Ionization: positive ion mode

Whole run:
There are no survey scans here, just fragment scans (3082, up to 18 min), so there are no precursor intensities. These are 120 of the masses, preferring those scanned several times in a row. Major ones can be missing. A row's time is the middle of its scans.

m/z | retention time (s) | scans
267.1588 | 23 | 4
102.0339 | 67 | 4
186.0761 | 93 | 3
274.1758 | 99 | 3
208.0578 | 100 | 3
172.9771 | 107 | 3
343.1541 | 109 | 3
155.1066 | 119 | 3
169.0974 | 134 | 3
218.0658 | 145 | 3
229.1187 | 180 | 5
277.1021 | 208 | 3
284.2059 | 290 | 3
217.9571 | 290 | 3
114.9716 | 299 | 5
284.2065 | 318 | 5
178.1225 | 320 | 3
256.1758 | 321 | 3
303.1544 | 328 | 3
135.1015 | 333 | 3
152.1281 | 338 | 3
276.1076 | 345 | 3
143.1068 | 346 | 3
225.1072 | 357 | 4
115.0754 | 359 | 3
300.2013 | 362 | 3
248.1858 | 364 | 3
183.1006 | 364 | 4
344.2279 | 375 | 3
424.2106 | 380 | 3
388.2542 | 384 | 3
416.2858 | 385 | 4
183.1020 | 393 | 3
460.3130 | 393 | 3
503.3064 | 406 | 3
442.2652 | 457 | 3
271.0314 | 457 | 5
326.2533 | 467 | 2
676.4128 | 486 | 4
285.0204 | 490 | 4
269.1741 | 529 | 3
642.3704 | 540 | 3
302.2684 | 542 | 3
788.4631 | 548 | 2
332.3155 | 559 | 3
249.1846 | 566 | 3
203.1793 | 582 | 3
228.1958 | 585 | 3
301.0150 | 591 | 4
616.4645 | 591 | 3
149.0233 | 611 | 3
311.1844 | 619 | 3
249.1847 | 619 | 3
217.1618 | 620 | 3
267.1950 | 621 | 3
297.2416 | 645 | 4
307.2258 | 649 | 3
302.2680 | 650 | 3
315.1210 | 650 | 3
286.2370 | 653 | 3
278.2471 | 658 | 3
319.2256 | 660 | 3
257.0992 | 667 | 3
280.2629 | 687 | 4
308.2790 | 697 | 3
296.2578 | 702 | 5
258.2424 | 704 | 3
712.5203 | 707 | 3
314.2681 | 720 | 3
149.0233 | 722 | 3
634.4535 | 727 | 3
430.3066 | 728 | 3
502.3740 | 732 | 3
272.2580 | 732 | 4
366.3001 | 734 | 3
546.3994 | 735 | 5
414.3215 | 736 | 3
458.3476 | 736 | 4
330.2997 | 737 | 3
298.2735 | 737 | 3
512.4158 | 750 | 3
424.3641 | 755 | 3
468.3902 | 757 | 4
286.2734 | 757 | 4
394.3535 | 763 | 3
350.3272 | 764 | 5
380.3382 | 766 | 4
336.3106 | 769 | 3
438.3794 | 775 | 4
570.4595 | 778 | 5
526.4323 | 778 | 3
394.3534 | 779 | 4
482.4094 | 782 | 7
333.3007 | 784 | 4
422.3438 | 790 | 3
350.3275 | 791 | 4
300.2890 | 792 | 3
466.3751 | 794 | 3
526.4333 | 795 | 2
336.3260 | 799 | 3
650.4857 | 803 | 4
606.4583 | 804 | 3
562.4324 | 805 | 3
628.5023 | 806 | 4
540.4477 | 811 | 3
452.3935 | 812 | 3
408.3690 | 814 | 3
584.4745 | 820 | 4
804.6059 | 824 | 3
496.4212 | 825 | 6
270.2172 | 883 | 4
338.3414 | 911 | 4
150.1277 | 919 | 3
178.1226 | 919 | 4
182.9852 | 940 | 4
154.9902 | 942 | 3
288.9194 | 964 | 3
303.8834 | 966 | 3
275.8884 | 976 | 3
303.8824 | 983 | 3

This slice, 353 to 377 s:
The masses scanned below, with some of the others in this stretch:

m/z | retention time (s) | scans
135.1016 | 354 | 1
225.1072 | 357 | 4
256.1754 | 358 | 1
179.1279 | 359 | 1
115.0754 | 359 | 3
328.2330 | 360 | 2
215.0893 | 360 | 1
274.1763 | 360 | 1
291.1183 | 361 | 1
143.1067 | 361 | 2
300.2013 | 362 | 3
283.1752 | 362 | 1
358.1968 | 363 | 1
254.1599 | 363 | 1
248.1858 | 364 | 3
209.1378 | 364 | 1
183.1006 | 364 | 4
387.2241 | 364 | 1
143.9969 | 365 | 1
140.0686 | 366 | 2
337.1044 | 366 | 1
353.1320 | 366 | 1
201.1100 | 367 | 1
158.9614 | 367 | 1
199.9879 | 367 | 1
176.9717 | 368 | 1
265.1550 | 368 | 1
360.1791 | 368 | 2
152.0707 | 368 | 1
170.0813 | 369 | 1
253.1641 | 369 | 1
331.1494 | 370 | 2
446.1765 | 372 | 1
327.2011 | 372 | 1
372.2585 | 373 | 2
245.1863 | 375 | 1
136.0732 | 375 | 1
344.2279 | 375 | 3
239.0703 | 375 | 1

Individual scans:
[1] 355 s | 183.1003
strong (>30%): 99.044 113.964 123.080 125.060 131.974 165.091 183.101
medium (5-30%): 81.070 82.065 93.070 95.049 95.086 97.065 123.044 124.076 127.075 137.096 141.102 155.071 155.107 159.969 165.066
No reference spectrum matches. Formula: undetermined. Mass differences fit H2O to 165.091, C2H4O2 to 123.080. Fragments with one fitting formula: 155.107 C9H15O2+, 155.071 C8H11O3+, 137.096 C9H13O+, 125.060 C7H9O2+, 95.086 C7H11+, 93.070 C7H9+, 81.070 C6H9+.

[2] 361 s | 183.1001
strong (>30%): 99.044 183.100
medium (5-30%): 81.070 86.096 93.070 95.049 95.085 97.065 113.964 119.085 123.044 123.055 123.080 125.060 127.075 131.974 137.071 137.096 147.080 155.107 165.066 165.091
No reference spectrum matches. Formula: undetermined. Mass differences fit H2O to 165.091. Fragments with one fitting formula: 155.107 C9H15O2+, 123.044 C7H7O2+, 119.085 C9H11+, 95.085 C7H11+, 93.070 C7H9+, 81.070 C6H9+.

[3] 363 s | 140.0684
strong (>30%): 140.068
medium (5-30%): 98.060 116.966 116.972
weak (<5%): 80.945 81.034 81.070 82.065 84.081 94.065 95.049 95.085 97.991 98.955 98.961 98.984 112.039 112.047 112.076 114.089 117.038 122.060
Likely inorganic or metal-containing ion. This scan alone may not settle the call. (p = 0.78)

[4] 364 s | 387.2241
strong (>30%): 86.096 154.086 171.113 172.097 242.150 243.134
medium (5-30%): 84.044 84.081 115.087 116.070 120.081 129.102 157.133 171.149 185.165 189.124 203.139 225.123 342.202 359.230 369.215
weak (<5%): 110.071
C17H31N4O6+; most likely C17H30N4O6 as [M+H]+. No structure assigned. (p = 0.82).
Annotated peaks: m/z 369.215 C17H29N4O5+ (H2O lost) | m/z 359.230 C16H31N4O5+ (CO lost) | m/z 342.202 C16H28N3O5+ (CH3NO lost) | m/z 243.134 C11H19N2O4+ | m/z 242.150 C11H20N3O3+ | m/z 225.123 C11H17N2O3+ | m/z 203.139 C9H19N2O3+ | m/z 189.124 C8H17N2O3+ | m/z 185.165 C10H21N2O+ | m/z 172.097 C8H14NO3+ | m/z 171.149 C9H19N2O+ | m/z 171.113 C8H15N2O2+ | m/z 157.133 C8H17N2O+ | m/z 154.086 C8H12NO2+ | m/z 129.102 C6H13N2O+ | m/z 120.081 C8H10N+ | m/z 116.070 C5H10NO2+ | m/z 115.087 C5H11N2O+ | m/z 110.071 C5H8N3+ | m/z 86.096 C5H12N+ | m/z 84.081 C5H10N+ | m/z 84.044 C4H6NO+

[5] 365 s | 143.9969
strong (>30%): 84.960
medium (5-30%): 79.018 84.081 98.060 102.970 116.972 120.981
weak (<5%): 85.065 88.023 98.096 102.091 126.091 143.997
Likely calcium adduct ion: CaC3H6NO3+. (p = 0.58)

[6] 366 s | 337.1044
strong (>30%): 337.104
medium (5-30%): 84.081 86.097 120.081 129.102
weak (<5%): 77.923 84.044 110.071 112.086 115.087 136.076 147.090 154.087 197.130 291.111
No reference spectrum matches. Tentative formulas, best first: C16H13N6O3+, score 0.35. Fragments with one fitting formula: 154.087 C8H12NO2+, 136.076 C8H10NO+, 120.081 C8H10N+, 115.087 C5H11N2O+, 112.086 C5H10N3+, 110.071 C5H8N3+, 86.097 C5H12N+, 84.081 C5H10N+, 84.044 C4H6NO+.

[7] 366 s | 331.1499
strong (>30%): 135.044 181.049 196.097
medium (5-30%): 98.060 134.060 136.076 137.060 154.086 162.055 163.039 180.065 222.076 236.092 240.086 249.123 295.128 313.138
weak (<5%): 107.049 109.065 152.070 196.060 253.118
C14H23N2O7+; most likely C14H22N2O7 as [M+H]+. No structure assigned. (p = 0.94).
Annotated peaks: m/z 313.138 C14H21N2O6+ (H2O lost) | m/z 295.128 C14H19N2O5+ (2 H2O lost) | m/z 249.123 C13H17N2O3+ | m/z 240.086 C11H14NO5+ (C3H9NO2 lost) | m/z 236.092 C12H14NO4+ | m/z 222.076 C11H12NO4+ | m/z 196.097 C10H14NO3+ | m/z 196.060 C9H10NO4+ | m/z 181.049 C9H9O4+ | m/z 180.065 C9H10NO3+ | m/z 163.039 C9H7O3+ | m/z 162.055 C9H8NO2+ | m/z 154.086 C8H12NO2+ | m/z 137.060 C8H9O2+ | m/z 136.076 C8H10NO+ | m/z 135.044 C8H7O2+ | m/z 134.060 C8H8NO+ | m/z 107.049 C7H7O+ | m/z 98.060 C5H8NO+

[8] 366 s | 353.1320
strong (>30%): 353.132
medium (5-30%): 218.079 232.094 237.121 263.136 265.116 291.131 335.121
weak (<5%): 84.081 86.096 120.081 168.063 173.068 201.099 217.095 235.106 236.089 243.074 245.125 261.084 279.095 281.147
Appears at about the same time as scan 7, and together they fit one molecule, C14H22N2O7, as [M+H]+ there and [M+Na]+ here. So this ion is probably C14H22N2NaO7+.
Annotated peaks: m/z 353.132 C14H22N2NaO7+ (precursor) | m/z 335.121 C14H20N2NaO6+ (H2O lost) | m/z 291.131 C13H20N2NaO4+ (CH2O3 lost) | m/z 281.147 C12H22N2NaO4+ (C2O3 lost) | m/z 279.095 C11H16N2NaO5+ (C3H6O2 lost) | m/z 265.116 C11H18N2NaO4+ (C3H4O3 lost) | m/z 263.136 C12H20N2NaO3+ (C2H2O4 lost) | m/z 261.084 C11H14N2NaO4+ (C3H8O3 lost) | m/z 245.125 C12H18N2NaO2+ | m/z 237.121 C10H18N2NaO3+ | m/z 236.089 C10H15NNaO4+ | m/z 235.106 C10H16N2NaO3+ | m/z 232.094 C11H15NNaO3+ | m/z 218.079 C10H13NNaO3+ | m/z 217.095 C10H14N2NaO2+ | m/z 201.099 C10H14N2NaO+ | m/z 173.068 C8H10N2NaO+ | m/z 168.063 C6H11NNaO3+ | m/z 120.081 C8H10N+ | m/z 86.096 C5H12N+ | m/z 84.081 C5H10N+

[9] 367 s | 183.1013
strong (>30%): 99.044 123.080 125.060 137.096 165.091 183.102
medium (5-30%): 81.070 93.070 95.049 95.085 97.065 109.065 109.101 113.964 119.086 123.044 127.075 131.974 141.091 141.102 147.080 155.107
Composition C10H15O3+; not identified further. (p = 1.00).
Annotated peaks: m/z 183.102 C10H15O3+ (precursor) | m/z 165.091 C10H13O2+ (H2O lost) | m/z 155.107 C9H15O2+ (CO lost) | m/z 147.080 C10H11O+ (2 H2O lost) | m/z 141.091 C8H13O2+ (C2H2O lost) | m/z 137.096 C9H13O+ (CH2O2 lost) | m/z 127.075 C7H11O2+ (C3H4O lost) | m/z 125.060 C7H9O2+ (C3H6O lost) | m/z 123.080 C8H11O+ (C2H4O2 lost) | m/z 123.044 C7H7O2+ (C3H8O lost) | m/z 119.086 C9H11+ (CH2O2 + H2O lost) | m/z 109.101 C8H13+ (C2H2O3 lost) | m/z 109.065 C7H9O+ (C3H6O2 lost) | m/z 99.044 C5H7O2+ (C5H8O lost) | m/z 97.065 C6H9O+ (C4H6O2 lost) | m/z 95.085 C7H11+ (C3H4O3 lost) | m/z 95.049 C6H7O+ (C4H8O2 lost) | m/z 93.070 C7H9+ (C3H6O3 lost) | m/z 81.070 C6H9+

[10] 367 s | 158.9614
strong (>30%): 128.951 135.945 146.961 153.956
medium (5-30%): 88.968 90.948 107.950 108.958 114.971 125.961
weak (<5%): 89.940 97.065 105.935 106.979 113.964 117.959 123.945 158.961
Likely salt cluster ion. (p = 0.80)

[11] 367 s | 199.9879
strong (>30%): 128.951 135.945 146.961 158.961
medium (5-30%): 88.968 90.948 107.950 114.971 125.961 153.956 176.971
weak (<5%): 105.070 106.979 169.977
Likely inorganic or metal-containing ion. (p = 0.80)

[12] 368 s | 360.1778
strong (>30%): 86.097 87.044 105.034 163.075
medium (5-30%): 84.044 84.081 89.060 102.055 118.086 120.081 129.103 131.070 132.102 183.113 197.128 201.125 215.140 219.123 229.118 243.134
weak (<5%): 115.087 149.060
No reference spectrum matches. Formula: undetermined. Fragments with one fitting formula: 131.070 C6H11O3+, 129.103 C6H13N2O+, 120.081 C8H10N+, 118.086 C5H12NO2+, 102.055 C4H8NO2+, 89.060 C4H9O2+, 87.044 C4H7O2+, 86.097 C5H12N+, 84.081 C5H10N+, 84.044 C4H6NO+.

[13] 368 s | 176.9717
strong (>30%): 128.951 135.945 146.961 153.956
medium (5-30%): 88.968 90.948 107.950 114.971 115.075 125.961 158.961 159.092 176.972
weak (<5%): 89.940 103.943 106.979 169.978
Likely inorganic or metal-containing ion. (p = 0.80)

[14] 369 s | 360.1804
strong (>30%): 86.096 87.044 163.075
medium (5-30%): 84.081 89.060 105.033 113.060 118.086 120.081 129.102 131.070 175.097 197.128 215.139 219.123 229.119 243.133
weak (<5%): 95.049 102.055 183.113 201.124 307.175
Tentative composition C20H26NO5+. This scan alone may not settle the call. (p = 0.83).
Annotated peaks: m/z 219.123 C10H19O5+ | m/z 175.097 C8H15O4+ | m/z 163.075 C10H11O2+ | m/z 131.070 C6H11O3+ | m/z 120.081 C8H10N+ | m/z 118.086 C5H12NO2+ | m/z 113.060 C6H9O2+ | m/z 105.033 C7H5O+ | m/z 95.049 C6H7O+ | m/z 87.044 C4H7O2+ | m/z 86.096 C5H12N+ | m/z 84.081 C5H10N+

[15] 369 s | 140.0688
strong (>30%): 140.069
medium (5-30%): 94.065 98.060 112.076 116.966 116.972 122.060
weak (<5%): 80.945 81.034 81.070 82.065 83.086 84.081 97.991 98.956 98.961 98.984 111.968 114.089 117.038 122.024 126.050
Likely inorganic or metal-containing ion. This scan alone may not settle the call. (p = 0.70)

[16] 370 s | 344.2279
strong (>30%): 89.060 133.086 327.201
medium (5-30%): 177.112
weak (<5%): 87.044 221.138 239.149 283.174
Best structure, with high confidence: heptaethylene glycol, OCCOCCOCCOCCOCCOCCOCCO (C14H30O8, [M+NH4]+). (p = 0.96).
Candidates for C14H30O8 [M+NH4]+, with the chance of each: 0.96 heptaethylene glycol, OCCOCCOCCOCCOCCOCCOCCO | 0.04 something else
Annotated peaks: m/z 327.201 C14H31O8+ (NH3 lost) | m/z 177.112 C8H17O4+ | m/z 133.086 C6H13O3+ | m/z 89.060 C4H9O2+

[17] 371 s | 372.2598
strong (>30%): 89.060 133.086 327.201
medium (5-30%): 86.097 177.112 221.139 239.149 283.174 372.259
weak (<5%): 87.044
C16H38NO8+; most likely C16H34O8 as [M+NH4]+. No structure assigned. (p = 0.95).
Candidates for C16H34O8 [M+NH4]+, with the chance of each: 0.20 CCOCCOCCOCCOCCOCCOCCOCCO | 0.80 something else
Annotated peaks: m/z 372.259 C16H38NO8+ (precursor) | m/z 327.201 C14H31O8+ (C2H7N lost) | m/z 283.174 C12H27O7+ (C4H11NO lost) | m/z 239.149 C10H23O6+ | m/z 177.112 C8H17O4+ | m/z 133.086 C6H13O3+ | m/z 89.060 C4H9O2+

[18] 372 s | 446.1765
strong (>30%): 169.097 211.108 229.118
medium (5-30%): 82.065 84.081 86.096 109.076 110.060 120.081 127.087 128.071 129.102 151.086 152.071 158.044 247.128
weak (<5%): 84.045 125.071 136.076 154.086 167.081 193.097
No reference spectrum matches. Tentative formulas, best first: C18H28N3O10+, score 0.41. Fragments with one fitting formula: 152.071 C8H10NO2+, 120.081 C8H10N+, 109.076 C6H9N2+, 86.096 C5H12N+, 84.081 C5H10N+, 82.065 C5H8N+.

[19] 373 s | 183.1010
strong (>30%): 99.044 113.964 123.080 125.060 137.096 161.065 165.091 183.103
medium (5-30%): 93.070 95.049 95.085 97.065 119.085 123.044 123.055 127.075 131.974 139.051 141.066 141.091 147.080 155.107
C10H15O3+; most likely C10H14O3 as [M+H]+. No structure assigned. (p = 0.81).
Annotated peaks: m/z 183.103 C10H15O3+ (precursor) | m/z 165.091 C10H13O2+ (H2O lost) | m/z 155.107 C9H15O2+ (CO lost) | m/z 147.080 C10H11O+ (2 H2O lost) | m/z 141.091 C8H13O2+ (C2H2O lost) | m/z 137.096 C9H13O+ (CH2O2 lost) | m/z 127.075 C7H11O2+ (C3H4O lost) | m/z 125.060 C7H9O2+ (C3H6O lost) | m/z 123.080 C8H11O+ (C2H4O2 lost) | m/z 123.044 C7H7O2+ (C3H8O lost) | m/z 119.085 C9H11+ (CH2O2 + H2O lost) | m/z 99.044 C5H7O2+ (C5H8O lost) | m/z 97.065 C6H9O+ (C4H6O2 lost) | m/z 95.085 C7H11+ (C3H4O3 lost) | m/z 95.049 C6H7O+ (C4H8O2 lost) | m/z 93.070 C7H9+ (C3H6O3 lost)

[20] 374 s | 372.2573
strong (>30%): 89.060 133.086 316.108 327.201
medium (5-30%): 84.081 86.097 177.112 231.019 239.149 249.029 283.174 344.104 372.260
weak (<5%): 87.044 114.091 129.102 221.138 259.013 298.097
Tentative composition C16H38NO8+. (p = 0.87).
Annotated peaks: m/z 372.260 C16H38NO8+ (precursor) | m/z 327.201 C14H31O8+ (C2H7N lost) | m/z 283.174 C12H27O7+ (C4H11NO lost) | m/z 239.149 C10H23O6+ | m/z 177.112 C8H17O4+ | m/z 133.086 C6H13O3+ | m/z 89.060 C4H9O2+

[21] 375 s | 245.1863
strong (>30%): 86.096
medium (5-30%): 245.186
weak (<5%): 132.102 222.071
Tentatively Leucylleucine, CC(C)CC(N)C(=O)NC(CC(C)C)C(=O)O or a related isomer (C12H24N2O3, [M+H]+). (p = 0.55). Class: Carboxylic acids and derivatives.
Annotated peaks: m/z 245.186 C12H25N2O3+ (precursor) | m/z 132.102 C6H14NO2+ | m/z 86.096 C5H12N+

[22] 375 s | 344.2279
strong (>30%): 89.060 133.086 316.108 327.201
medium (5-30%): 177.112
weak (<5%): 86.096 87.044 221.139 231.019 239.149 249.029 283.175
Best structure, with high confidence: heptaethylene glycol, OCCOCCOCCOCCOCCOCCOCCO (C14H30O8, [M+NH4]+). (p = 0.94). Class: Organooxygen compounds.
Candidates for C14H30O8 [M+NH4]+, with the chance of each: 0.94 heptaethylene glycol, OCCOCCOCCOCCOCCOCCOCCO | 0.06 something else
Annotated peaks: m/z 327.201 C14H31O8+ (NH3 lost) | m/z 239.149 C10H23O6+ | m/z 177.112 C8H17O4+ | m/z 133.086 C6H13O3+ | m/z 89.060 C4H9O2+

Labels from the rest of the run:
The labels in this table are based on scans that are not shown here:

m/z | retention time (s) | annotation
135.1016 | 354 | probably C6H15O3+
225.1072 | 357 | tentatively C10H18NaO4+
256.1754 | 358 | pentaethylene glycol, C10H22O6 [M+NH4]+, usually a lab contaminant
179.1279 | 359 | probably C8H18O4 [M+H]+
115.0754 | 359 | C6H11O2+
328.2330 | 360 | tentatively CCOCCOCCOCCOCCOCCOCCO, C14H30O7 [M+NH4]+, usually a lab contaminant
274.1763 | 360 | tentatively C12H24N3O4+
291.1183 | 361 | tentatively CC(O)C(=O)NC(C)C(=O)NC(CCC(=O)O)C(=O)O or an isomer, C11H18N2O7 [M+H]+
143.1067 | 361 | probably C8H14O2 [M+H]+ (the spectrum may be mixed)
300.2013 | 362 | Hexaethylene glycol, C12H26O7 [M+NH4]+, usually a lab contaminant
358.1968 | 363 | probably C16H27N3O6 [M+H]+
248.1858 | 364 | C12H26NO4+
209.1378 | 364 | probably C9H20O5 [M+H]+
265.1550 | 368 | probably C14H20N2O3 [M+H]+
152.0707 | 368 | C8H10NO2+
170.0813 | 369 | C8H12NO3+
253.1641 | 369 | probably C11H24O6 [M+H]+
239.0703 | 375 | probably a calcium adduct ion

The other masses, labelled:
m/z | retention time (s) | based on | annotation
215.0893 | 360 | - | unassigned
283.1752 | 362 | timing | probably [M+H]+ of the molecule that gives 300.2013 (Hexaethylene glycol), usually a lab contaminant
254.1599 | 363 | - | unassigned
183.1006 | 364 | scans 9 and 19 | probably C10H14O3 [M+H]+
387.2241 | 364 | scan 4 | probably C17H30N4O6 [M+H]+
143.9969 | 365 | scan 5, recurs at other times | probably a calcium adduct ion (perhaps background, or a peak's tail)
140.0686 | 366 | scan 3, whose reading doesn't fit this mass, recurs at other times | unassigned (perhaps background, or a peak's tail)
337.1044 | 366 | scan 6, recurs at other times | unassigned (perhaps background, or a peak's tail)
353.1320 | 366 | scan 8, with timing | probably [M+Na]+ of the molecule that gives 331.1494 (C14H22N2O7)
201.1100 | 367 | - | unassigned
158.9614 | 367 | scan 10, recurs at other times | probably a salt cluster ion (perhaps background, or a peak's tail)
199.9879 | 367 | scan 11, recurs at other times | probably an inorganic or metal-containing ion (perhaps background, or a peak's tail)
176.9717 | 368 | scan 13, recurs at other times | probably an inorganic or metal-containing ion (perhaps background, or a peak's tail)
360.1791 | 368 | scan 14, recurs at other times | tentatively C20H26NO5+ (perhaps background, or a peak's tail)
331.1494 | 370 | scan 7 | probably C14H22N2O7 [M+H]+
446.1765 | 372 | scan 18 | unassigned
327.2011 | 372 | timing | probably [M+H]+ of the molecule that gives 344.2279 (heptaethylene glycol), usually a lab contaminant
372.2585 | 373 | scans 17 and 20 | probably C16H34O8 [M+NH4]+, in a PEG-type series, so probably a contaminant
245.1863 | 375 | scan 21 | tentatively Leucylleucine or an isomer, C12H24N2O3 [M+H]+
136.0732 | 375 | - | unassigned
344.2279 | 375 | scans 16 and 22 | heptaethylene glycol, C14H30O8 [M+NH4]+, usually a lab contaminant

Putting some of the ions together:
- At 362 s, 2 masses probably come from one molecule, Hexaethylene glycol (C12H26O7), usually a lab contaminant: 300.2013 [M+NH4]+ and 283.1752 [M+H]+.
- At 370 s, 2 masses probably come from one molecule, C14H22N2O7: 331.1494 [M+H]+ and 353.1320 [M+Na]+.
- At 375 s, 2 masses probably come from one molecule, heptaethylene glycol (C14H30O8), usually a lab contaminant: 344.2279 [M+NH4]+ and 327.2011 [M+H]+.